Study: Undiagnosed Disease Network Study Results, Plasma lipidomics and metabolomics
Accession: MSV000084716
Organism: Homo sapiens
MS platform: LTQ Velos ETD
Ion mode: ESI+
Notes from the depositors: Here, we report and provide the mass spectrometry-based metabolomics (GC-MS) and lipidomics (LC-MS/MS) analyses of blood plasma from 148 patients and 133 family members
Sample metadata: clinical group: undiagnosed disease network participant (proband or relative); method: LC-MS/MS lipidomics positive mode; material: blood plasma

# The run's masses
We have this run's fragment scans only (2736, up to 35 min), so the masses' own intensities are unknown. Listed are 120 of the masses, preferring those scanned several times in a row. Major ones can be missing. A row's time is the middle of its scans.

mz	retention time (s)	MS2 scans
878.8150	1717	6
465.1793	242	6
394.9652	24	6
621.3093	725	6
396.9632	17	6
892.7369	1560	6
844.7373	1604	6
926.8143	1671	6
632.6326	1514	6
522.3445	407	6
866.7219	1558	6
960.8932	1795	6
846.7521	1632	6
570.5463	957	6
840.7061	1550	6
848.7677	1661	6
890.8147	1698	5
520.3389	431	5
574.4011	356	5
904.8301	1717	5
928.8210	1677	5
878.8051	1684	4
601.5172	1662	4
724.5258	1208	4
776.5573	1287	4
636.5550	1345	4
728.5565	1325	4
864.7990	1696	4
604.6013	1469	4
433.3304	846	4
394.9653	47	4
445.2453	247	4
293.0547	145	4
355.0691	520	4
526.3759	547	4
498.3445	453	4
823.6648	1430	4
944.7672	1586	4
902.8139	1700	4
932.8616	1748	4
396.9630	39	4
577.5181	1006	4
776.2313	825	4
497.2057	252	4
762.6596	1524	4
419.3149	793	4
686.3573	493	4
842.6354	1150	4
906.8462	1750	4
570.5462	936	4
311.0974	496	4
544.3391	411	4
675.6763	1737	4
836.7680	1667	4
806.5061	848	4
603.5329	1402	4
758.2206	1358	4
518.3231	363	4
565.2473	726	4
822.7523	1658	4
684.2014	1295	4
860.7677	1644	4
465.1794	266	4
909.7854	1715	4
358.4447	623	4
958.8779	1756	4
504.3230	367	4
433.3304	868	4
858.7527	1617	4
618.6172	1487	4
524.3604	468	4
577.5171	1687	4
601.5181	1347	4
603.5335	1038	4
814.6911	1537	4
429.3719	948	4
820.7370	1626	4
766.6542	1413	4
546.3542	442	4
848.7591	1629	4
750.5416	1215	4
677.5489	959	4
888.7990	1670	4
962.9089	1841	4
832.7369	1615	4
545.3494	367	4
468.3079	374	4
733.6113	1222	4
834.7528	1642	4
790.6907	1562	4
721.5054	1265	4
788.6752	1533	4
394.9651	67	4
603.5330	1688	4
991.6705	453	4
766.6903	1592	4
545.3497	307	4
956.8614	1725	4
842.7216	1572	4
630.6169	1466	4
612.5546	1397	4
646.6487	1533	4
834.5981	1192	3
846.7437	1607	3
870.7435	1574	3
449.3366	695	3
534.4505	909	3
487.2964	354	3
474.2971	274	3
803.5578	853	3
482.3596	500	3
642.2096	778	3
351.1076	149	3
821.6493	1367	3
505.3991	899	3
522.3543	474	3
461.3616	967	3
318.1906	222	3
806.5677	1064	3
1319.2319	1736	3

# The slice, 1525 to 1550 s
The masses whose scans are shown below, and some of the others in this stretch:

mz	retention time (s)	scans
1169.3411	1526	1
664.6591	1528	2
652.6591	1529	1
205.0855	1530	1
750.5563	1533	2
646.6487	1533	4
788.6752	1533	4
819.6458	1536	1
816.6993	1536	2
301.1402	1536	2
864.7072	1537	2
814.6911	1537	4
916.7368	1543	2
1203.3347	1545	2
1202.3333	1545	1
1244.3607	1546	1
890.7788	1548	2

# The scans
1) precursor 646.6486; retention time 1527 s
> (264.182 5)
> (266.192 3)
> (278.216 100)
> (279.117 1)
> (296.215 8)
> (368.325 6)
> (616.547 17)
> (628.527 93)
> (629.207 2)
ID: Ion formula C43H84NO2+; adduct and structure open. A better scan would help confirm this. Some main peaks are unassigned, so the spectrum may be mixed.

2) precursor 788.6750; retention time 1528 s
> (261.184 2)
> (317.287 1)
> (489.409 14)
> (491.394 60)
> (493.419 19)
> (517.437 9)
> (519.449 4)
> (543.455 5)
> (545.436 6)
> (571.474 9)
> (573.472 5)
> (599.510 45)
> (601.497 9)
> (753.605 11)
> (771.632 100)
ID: Ion formula C49H90NO6+; adduct and structure open.

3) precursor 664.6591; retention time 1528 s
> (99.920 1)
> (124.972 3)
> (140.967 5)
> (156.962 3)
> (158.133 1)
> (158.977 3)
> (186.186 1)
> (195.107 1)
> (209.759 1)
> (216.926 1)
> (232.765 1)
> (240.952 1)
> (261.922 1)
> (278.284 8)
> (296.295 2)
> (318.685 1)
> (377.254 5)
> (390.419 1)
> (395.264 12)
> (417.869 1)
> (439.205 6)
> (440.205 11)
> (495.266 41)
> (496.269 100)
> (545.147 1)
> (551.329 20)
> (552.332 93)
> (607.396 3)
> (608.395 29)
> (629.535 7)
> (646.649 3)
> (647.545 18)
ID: Ion formula probably C43H86NO3+. Some main peaks are unassigned, so the spectrum may be mixed.

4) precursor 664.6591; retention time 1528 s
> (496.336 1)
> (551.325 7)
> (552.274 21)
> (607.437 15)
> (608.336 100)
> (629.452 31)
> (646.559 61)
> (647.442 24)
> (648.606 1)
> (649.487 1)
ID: Ion formula probably C43H86NO3+. A better scan would help confirm this. Some main peaks are unassigned, so the spectrum may be mixed.

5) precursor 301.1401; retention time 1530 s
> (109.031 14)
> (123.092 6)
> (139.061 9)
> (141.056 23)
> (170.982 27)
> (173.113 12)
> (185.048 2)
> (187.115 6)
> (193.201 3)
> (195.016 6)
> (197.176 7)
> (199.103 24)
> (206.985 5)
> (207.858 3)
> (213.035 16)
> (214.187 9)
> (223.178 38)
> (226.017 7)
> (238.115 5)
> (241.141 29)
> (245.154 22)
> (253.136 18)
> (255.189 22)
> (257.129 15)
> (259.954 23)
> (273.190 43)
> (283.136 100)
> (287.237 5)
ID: Ion formula probably C16H22NaO4+. A better scan would help confirm this. Some main peaks are unassigned, so the spectrum may be mixed.

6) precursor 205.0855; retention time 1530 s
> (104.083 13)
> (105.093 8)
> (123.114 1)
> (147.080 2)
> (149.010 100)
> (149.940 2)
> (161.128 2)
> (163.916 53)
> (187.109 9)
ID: Ion formula probably C12H13O3+. A better scan would help confirm this. Some main peaks are unassigned, so the spectrum may be mixed.

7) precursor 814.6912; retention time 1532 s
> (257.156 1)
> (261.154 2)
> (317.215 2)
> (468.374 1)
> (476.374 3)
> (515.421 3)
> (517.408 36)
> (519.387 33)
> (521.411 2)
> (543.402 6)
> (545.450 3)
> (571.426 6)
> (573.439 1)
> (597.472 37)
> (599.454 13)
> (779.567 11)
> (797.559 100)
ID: Ion formula probably C51H92NO6+. A better scan would help confirm this.

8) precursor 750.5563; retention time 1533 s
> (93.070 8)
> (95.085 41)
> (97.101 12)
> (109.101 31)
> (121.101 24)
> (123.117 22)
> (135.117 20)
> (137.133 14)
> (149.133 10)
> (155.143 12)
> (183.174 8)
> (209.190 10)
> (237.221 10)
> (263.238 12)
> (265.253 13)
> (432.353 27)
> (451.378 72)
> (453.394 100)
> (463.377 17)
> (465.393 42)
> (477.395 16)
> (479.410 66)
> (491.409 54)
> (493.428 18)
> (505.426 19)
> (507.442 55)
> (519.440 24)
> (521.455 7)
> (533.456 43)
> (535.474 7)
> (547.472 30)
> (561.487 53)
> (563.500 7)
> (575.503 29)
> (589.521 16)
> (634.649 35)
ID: Fragments with one fitting formula: 155.143 C10H19O+, 149.133 C11H17+, 137.133 C10H17+, 135.117 C10H15+, 123.117 C9H15+, 121.101 C9H13+, 109.101 C8H13+, 97.101 C7H13+, 95.085 C7H11+, 93.070 C7H9+.

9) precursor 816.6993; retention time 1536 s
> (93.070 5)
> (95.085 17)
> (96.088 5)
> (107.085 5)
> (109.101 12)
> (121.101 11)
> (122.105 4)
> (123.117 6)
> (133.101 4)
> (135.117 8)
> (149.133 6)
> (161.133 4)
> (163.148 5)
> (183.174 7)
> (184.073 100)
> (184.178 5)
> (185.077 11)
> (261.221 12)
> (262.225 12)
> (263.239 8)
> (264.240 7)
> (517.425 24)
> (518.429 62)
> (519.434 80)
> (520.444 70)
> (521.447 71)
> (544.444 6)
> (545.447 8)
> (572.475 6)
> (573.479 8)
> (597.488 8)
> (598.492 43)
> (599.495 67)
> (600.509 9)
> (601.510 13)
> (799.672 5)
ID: Fragments with one fitting formula: 163.148 C12H19+, 149.133 C11H17+, 135.117 C10H15+, 123.117 C9H15+, 121.101 C9H13+, 109.101 C8H13+, 95.085 C7H11+, 93.070 C7H9+.

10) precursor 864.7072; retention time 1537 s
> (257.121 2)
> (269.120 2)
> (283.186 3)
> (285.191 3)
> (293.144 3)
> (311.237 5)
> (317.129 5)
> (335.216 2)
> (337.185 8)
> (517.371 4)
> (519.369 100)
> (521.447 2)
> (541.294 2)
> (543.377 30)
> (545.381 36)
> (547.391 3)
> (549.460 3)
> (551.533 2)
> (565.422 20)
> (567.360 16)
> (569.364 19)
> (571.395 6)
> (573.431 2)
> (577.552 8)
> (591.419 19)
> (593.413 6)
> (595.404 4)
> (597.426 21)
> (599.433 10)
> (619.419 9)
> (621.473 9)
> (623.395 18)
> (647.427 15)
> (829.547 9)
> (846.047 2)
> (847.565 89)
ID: Ion formula C55H94NO6+; adduct and structure open. A better scan would help confirm this. Some main peaks are unassigned, so the spectrum may be mixed.

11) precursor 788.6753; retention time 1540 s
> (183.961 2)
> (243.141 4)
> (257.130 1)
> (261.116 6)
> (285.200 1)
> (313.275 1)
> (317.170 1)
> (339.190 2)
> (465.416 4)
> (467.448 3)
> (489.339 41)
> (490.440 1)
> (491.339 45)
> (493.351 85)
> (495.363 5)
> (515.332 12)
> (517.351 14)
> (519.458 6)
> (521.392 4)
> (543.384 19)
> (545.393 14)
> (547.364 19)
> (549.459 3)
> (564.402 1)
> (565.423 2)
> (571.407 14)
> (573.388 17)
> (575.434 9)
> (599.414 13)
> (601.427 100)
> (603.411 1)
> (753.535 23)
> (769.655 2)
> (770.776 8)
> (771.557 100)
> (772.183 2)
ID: Ion formula probably C49H90NO6+. A better scan would help confirm this. Some main peaks are unassigned, so the spectrum may be mixed.

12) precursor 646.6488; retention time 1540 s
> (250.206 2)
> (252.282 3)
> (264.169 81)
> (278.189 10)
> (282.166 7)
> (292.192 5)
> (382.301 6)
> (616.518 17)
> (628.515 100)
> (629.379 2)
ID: Ion formula C43H84NO2+; adduct and structure open. A better scan would help confirm this. Some main peaks are unassigned, so the spectrum may be mixed.

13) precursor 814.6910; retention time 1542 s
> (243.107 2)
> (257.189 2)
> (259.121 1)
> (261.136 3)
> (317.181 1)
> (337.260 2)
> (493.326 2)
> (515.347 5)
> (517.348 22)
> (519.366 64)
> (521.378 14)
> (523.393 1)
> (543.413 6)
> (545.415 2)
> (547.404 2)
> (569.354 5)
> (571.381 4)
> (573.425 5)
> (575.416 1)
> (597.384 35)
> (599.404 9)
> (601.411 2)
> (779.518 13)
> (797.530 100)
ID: Ion formula C51H92NO6+; adduct and structure open. A better scan would help confirm this. Some main peaks are unassigned, so the spectrum may be mixed.

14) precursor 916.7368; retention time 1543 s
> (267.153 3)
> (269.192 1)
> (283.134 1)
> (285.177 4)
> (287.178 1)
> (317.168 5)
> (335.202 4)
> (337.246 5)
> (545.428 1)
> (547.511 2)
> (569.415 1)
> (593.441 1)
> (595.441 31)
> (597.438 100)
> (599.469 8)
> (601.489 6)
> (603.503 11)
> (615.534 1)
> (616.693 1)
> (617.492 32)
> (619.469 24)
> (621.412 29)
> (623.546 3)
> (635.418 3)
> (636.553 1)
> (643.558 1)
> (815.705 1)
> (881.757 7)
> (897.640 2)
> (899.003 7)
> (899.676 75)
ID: Ion formula probably C59H98NO6+.

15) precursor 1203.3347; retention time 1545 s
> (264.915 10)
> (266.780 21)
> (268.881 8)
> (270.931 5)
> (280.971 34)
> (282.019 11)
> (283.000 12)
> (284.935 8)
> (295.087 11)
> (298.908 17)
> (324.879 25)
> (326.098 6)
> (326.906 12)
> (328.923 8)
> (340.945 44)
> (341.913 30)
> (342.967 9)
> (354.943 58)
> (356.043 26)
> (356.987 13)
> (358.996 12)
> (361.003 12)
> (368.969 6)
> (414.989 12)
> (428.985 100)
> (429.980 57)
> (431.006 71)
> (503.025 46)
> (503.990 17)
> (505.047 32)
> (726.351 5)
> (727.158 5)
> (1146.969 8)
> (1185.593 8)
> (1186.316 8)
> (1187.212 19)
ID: Likely siloxane background ion. A better scan would help confirm this.

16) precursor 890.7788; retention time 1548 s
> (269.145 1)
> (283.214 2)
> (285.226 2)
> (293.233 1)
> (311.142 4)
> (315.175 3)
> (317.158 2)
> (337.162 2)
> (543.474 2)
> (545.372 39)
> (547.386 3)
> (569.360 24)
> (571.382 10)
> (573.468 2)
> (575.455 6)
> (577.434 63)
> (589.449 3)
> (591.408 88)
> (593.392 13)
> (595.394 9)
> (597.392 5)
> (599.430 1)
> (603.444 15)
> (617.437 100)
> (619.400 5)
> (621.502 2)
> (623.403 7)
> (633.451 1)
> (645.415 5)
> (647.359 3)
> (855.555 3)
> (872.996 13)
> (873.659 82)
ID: Ion formula C55H104NO7+; adduct and structure open. A better scan would help confirm this. Some main peaks are unassigned, so the spectrum may be mixed.

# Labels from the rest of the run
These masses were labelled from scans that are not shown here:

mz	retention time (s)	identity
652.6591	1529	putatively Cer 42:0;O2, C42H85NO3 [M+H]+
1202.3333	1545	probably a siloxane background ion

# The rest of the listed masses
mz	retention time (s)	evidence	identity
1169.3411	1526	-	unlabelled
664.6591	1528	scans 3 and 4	tentatively C43H86NO3+ (the spectrum may be mixed)
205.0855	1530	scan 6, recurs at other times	tentatively C12H13O3+ (the spectrum may be mixed) (perhaps background, or a peak's tail)
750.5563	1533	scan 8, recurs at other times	unlabelled (perhaps background, or a peak's tail)
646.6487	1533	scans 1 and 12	probably C43H84NO2+ (the spectrum may be mixed)
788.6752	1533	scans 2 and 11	probably C49H90NO6+
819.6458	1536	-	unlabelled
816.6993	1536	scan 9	unlabelled
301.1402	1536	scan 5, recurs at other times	tentatively C16H22NaO4+ (the spectrum may be mixed) (perhaps background, or a peak's tail)
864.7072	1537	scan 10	probably C55H94NO6+ (the spectrum may be mixed)
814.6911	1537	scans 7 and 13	tentatively C51H92NO6+
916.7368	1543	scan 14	tentatively C59H98NO6+
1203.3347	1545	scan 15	probably a siloxane background ion
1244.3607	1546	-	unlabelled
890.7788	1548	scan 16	probably C55H104NO7+ (the spectrum may be mixed)